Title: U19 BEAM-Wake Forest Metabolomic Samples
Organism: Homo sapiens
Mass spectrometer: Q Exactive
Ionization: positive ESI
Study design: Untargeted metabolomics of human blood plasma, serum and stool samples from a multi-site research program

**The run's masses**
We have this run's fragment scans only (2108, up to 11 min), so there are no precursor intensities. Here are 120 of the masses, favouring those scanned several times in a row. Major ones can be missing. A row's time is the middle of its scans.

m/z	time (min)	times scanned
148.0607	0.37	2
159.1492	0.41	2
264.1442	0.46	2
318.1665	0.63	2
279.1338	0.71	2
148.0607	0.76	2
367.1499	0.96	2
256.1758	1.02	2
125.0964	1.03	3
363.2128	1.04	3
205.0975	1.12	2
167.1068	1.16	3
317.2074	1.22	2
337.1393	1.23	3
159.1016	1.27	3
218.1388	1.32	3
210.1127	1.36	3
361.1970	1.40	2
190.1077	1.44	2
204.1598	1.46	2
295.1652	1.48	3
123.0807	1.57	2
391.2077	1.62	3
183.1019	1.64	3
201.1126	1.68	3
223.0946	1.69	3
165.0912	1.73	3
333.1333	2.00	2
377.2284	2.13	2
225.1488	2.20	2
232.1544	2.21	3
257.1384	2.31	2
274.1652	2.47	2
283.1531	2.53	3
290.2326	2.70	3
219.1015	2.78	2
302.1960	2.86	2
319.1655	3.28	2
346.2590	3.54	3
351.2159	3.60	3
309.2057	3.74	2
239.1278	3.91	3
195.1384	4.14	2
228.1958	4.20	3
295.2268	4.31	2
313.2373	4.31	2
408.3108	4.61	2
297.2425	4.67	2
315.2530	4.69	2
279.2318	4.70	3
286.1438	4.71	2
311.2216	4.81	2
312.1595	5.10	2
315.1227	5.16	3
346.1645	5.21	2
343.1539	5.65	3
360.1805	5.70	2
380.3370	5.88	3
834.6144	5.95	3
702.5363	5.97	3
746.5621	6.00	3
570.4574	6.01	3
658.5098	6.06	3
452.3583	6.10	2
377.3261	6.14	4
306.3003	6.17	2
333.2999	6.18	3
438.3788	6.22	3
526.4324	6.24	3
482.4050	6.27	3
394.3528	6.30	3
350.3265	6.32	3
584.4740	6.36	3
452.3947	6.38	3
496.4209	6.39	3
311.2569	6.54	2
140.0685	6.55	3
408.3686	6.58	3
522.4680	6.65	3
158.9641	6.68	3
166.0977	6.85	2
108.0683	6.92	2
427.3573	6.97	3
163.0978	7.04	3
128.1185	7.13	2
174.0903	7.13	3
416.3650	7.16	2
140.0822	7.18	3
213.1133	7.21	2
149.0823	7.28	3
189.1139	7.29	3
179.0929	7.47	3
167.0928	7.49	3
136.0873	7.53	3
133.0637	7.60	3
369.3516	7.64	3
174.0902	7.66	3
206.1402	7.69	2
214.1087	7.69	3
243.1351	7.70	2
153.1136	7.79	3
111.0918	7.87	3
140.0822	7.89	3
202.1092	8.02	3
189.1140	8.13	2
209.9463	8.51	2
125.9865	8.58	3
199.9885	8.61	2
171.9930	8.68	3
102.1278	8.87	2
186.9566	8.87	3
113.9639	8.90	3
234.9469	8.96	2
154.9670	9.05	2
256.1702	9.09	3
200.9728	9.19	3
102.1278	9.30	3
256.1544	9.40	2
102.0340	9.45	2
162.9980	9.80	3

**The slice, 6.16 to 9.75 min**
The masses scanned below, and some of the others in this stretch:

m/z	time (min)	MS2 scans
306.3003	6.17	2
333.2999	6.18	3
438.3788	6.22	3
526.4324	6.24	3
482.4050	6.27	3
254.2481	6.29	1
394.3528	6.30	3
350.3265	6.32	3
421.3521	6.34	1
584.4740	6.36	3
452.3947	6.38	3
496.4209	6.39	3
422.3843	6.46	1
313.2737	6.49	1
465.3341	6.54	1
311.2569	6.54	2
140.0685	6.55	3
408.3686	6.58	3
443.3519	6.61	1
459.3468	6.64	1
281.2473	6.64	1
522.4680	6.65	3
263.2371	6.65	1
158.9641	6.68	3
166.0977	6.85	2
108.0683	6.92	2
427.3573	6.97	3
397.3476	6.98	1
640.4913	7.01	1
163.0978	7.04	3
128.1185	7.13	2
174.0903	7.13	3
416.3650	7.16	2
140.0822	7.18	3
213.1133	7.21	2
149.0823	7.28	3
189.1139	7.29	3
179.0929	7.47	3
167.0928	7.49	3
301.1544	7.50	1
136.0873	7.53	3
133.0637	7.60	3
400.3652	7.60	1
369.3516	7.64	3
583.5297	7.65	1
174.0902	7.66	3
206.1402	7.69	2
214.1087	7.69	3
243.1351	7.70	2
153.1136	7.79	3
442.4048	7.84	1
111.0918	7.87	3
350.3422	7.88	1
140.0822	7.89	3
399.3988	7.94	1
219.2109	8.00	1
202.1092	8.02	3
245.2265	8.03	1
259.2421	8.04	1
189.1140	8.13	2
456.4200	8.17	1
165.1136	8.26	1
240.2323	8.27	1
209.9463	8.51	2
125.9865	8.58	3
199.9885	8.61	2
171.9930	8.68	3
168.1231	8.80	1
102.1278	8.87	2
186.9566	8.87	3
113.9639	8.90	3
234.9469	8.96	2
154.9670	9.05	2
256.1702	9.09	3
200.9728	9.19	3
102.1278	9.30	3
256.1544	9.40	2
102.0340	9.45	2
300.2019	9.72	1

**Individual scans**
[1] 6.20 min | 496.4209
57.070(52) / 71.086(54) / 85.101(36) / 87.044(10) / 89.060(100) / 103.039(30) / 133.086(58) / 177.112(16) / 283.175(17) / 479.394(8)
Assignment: Ion C26H58NO7+, likely [M+NH4]+ of C26H54O7; structure open. Likely class: Organooxygen compounds.
Ranked candidates for C26H54O7 [M+NH4]+: 3,6,9,12,15,18-Hexaoxadotriacontan-1-ol, CCCCCCCCCCCCCCOCCOCCOCCOCCOCCOCCO 0.48; something else 0.52

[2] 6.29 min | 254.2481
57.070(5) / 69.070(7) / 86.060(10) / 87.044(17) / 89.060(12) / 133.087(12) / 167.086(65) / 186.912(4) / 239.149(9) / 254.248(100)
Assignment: Tentative composition C16H32NO+. This spectrum alone may not be enough to confirm it.

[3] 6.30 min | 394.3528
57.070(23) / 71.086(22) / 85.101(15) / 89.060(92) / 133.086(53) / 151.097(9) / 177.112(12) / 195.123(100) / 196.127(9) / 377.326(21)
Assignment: Ion C21H48NO5+, likely [M+NH4]+ of C21H44O5; structure open. Likely class: Organooxygen compounds.

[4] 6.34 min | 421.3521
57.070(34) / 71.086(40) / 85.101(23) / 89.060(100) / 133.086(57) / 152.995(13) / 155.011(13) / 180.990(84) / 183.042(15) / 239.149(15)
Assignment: Ion C23H49O6+, likely [M+H]+ of C23H48O6; structure open. Likely class: Organooxygen compounds.
Ranked candidates for C23H48O6 [M+H]+: 2-[2-[2-[2-(2-tridecoxyethoxy)ethoxy]ethoxy]ethoxy]ethanol, CCCCCCCCCCCCCOCCOCCOCCOCCOCCO 0.48; something else 0.52

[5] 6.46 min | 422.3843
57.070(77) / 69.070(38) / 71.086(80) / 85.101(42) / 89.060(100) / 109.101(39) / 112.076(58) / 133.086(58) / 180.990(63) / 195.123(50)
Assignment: The ion is C23H52NO5+.

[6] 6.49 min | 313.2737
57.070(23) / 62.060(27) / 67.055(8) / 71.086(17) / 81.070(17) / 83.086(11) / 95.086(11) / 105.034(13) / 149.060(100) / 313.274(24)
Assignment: The ion is C19H37O3+.

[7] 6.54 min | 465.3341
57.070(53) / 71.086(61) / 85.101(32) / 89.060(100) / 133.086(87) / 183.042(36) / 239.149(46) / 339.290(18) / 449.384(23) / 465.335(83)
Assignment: The ion is C29H46NaO3+. Another ion of the same compound would help confirm this.

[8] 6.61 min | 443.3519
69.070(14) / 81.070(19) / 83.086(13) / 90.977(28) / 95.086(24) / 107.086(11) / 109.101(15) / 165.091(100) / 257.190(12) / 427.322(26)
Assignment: Peaks explained: 427.322 C28H43O3+, 165.091 C10H13O2+, 95.086 C7H11+, 81.070 C6H9+. The ion is C29H47O3+.

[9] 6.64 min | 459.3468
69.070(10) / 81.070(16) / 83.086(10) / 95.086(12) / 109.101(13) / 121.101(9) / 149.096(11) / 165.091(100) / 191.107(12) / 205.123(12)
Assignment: Assigned product ions: 205.123 C13H17O2+, 191.107 C12H15O2+, 165.091 C10H13O2+, 109.101 C8H13+, 95.086 C7H11+, 81.070 C6H9+. Ion C29H47O4+, likely [M+H]+ of C29H46O4; structure open. Likely class: Prenol lipids.
Ranked candidates for C29H46O4 [M+H]+: CC(=CCCC(C)CCCC(C)CCCC1(C)CCc2c(C)c(O)c(C)c(C)c2O1)C(=O)O (in silico) 0.09; Cc1c(C)c2c(c(C=O)c1O)CCC(C)(C(=O)CCC(C)CCCC(C)CCCC(C)C)O2 0.07; Cc1c(C)c2c(c(C)c1OCCCCC(=O)O)CCC(C)(C=CCC(C)CCCC(C)C)O2 0.04; something else 0.80

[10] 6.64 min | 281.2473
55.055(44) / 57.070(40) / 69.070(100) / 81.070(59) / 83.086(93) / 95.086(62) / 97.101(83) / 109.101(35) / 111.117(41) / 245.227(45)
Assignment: Fragment formulas: 245.227 C18H29+, 97.101 C7H13+, 95.086 C7H11+, 83.086 C6H11+, 81.070 C6H9+, 69.070 C5H9+. The ion is C18H33O2+. Likely class: Fatty Acyls.

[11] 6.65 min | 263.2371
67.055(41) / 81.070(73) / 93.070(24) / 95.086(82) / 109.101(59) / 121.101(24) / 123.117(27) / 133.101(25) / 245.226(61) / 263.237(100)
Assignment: The ion is C18H31O+. Likely class: Fatty Acyls.

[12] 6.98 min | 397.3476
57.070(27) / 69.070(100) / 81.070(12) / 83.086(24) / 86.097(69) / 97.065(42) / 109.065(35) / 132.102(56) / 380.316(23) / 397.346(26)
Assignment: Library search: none. No confident formula. Fragments with one fitting formula: 132.102 C6H14NO2+, 109.065 C7H9O+, 97.065 C6H9O+, 86.097 C5H12N+, 69.070 C5H9+. Commonly read as 86.097 (leucine or isoleucine immonium), though other structures fit.

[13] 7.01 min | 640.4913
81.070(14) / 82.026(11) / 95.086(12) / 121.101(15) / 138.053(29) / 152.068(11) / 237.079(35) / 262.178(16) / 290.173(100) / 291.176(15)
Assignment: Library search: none. No confident formula. Fragments with one fitting formula: 121.101 C9H13+, 95.086 C7H11+, 81.070 C6H9+.

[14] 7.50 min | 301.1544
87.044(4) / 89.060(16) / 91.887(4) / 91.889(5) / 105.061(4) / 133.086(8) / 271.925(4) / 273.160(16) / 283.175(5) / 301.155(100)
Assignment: Assigned product ions: 273.160 C16H21N2O2+, 87.044 C4H7O2+. Tentative composition C17H21N2O3+.

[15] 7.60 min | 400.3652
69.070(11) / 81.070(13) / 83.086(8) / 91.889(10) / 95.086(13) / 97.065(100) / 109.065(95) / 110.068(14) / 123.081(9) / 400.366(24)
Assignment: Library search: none. No confident formula. Fragments with one fitting formula: 109.065 C7H9O+, 97.065 C6H9O+, 95.086 C7H11+, 81.070 C6H9+, 69.070 C5H9+.

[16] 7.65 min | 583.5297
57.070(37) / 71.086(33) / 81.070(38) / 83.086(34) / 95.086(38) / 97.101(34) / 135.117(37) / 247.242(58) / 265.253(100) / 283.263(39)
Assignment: Ion C36H71O5+, likely [M+H]+ of C36H70O5; structure open.
Ranked candidates for C36H70O5 [M+H]+: 12-(12-hydroxyoctadecanoyloxy)octadecanoic acid, CCCCCCC(O)CCCCCCCCCCC(=O)OC(CCCCCC)CCCCCCCCCCC(=O)O 0.21; 12-(7-hydroxyoctadecanoyloxy)octadecanoic acid, CCCCCCCCCCCC(O)CCCCCC(=O)OC(CCCCCC)CCCCCCCCCCC(=O)O 0.05; 8-hydroxyoctadecanoyl 8-hydroxyoctadecanoate, CCCCCCCCCCC(O)CCCCCCC(=O)OC(=O)CCCCCCC(O)CCCCCCCCCC 0.04; 12-hydroxyoctadecanoyl 12-hydroxyoctadecanoate, CCCCCCC(O)CCCCCCCCCCC(=O)OC(=O)CCCCCCCCCCC(O)CCCCCC 0.03; 4-hydroxyoctadecanoyl 4-hydroxyoctadecanoate, CCCCCCCCCCCCCCC(O)CCC(=O)OC(=O)CCC(O)CCCCCCCCCCCCCC 0.03; something else 0.64

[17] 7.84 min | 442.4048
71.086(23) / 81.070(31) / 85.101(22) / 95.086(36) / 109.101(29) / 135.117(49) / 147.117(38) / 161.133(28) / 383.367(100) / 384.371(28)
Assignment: Tentative composition C30H52NO+.

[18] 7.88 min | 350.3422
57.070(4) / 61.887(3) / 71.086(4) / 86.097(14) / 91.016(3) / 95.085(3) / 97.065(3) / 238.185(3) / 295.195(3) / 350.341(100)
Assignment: Tentative composition C23H44NO+.

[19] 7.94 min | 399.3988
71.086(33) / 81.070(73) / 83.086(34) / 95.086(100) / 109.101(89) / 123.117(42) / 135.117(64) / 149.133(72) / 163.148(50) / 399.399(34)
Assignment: The ion is C29H51+. Likely class: Steroids and steroid derivatives.

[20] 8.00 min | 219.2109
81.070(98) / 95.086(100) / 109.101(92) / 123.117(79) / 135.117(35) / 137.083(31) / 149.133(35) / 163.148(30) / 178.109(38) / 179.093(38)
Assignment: The ion is C16H27+.

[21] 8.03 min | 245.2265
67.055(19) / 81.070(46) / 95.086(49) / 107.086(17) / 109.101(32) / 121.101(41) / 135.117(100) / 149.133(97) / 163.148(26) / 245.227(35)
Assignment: The ion is C18H29+.

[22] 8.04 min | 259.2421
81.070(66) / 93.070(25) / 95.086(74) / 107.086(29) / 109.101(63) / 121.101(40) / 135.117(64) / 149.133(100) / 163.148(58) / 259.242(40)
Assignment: The ion is C19H31+.

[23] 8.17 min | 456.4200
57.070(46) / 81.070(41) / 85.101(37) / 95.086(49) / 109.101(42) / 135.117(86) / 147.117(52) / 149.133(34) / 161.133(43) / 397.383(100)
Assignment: C31H54NO+ fits the precursor's mass; [M+H]+ of C31H53NO. Structure not assigned.

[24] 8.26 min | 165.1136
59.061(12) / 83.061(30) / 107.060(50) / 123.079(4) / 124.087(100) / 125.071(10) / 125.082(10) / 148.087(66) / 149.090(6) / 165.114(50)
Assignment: The ion is C8H13N4+.

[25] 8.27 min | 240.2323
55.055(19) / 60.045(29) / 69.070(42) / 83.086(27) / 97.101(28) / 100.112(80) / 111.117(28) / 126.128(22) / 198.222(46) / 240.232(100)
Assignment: Fragments: 198.222 C13H28N+, 100.112 C6H14N+. The ion is C15H30NO+.

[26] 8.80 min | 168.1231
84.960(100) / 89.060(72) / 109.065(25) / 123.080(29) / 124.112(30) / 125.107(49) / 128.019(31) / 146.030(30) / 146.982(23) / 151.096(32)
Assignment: Assigned product ions: 151.096 C6H15O4+, 89.060 C4H9O2+. The ion is C6H18NO4+.

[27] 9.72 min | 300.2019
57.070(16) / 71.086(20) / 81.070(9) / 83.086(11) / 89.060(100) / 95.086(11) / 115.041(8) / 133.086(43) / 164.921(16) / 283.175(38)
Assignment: Assigned product ions: 283.175 C12H27O7+, 133.086 C6H13O3+, 95.086 C7H11+, 89.060 C4H9O2+, 71.086 C5H11+, 57.070 C4H9+. [M+NH4]+ of C12H26O7: Hexaethylene glycol, OCCOCCOCCOCCOCCOCCO, or an isomer much like it. Likely class: Organooxygen compounds.
Ranked candidates for C12H26O7 [M+NH4]+: Hexaethylene glycol, OCCOCCOCCOCCOCCOCCO 0.47; something else 0.53

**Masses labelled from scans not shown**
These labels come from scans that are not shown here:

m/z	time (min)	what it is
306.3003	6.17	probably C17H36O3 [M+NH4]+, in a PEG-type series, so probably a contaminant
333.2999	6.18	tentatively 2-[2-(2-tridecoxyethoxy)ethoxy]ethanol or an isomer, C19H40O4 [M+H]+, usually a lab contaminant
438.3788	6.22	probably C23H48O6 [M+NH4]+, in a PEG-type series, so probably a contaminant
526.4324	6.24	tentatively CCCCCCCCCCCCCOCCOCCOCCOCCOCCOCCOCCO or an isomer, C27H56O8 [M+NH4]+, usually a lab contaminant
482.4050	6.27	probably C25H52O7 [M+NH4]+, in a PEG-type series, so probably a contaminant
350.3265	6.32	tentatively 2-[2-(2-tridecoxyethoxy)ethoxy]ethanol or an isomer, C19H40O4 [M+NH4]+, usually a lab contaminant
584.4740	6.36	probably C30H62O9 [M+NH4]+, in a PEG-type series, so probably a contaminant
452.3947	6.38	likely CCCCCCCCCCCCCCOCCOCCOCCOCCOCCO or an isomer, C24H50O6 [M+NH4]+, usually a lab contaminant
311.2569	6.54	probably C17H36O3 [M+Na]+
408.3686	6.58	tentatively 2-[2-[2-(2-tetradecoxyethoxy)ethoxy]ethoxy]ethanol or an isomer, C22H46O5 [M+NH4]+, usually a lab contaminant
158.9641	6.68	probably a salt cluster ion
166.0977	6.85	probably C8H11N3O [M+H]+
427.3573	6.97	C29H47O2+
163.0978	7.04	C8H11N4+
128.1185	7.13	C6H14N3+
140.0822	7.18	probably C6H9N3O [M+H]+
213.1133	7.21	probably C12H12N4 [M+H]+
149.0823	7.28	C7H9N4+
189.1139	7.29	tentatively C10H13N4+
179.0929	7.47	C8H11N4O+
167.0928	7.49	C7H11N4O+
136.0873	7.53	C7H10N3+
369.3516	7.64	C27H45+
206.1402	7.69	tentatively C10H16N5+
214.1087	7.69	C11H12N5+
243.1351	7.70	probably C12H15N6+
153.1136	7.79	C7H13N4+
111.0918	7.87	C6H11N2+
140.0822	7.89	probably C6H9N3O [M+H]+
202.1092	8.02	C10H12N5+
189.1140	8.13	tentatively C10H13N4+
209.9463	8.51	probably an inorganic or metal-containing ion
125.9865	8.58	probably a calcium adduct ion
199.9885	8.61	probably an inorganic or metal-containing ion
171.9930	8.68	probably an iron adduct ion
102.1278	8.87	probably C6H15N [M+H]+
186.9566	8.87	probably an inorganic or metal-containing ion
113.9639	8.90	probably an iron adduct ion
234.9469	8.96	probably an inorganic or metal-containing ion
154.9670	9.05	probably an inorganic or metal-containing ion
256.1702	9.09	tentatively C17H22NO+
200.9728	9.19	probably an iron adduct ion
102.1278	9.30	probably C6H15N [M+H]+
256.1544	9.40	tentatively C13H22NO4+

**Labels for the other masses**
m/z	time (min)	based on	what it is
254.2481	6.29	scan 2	tentatively C16H32NO+
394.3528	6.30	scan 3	probably C21H44O5 [M+NH4]+, in a PEG-type series, so probably a contaminant
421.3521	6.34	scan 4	probably C23H48O6 [M+H]+, in a PEG-type series, so probably a contaminant
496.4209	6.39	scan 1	probably C26H54O7 [M+NH4]+, in a PEG-type series, so probably a contaminant
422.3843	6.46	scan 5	C23H52NO5+
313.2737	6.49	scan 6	probably C19H37O3+
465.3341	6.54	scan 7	probably C29H46NaO3+
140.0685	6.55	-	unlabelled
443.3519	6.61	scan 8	C29H47O3+
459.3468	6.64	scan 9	probably C29H46O4 [M+H]+
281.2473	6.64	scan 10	C18H33O2+
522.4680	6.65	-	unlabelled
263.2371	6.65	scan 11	C18H31O+
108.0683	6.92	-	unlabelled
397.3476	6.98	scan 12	unlabelled
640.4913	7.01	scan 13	unlabelled
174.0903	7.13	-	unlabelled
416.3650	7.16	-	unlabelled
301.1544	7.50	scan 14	tentatively C17H21N2O3+
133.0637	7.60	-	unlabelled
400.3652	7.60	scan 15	unlabelled
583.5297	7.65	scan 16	probably C36H70O5 [M+H]+
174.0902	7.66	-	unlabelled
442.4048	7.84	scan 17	tentatively C30H52NO+
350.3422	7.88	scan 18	tentatively C23H44NO+
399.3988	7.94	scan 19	C29H51+
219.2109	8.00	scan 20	C16H27+
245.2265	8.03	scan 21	C18H29+
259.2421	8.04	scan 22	C19H31+
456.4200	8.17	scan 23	probably C31H53NO [M+H]+
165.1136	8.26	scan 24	C8H13N4+
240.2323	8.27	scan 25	C15H30NO+
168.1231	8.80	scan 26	probably C6H18NO4+
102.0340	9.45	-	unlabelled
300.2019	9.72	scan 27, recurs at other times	Hexaethylene glycol or an isomer, C12H26O7 [M+NH4]+, usually a lab contaminant (perhaps background, or a peak's tail)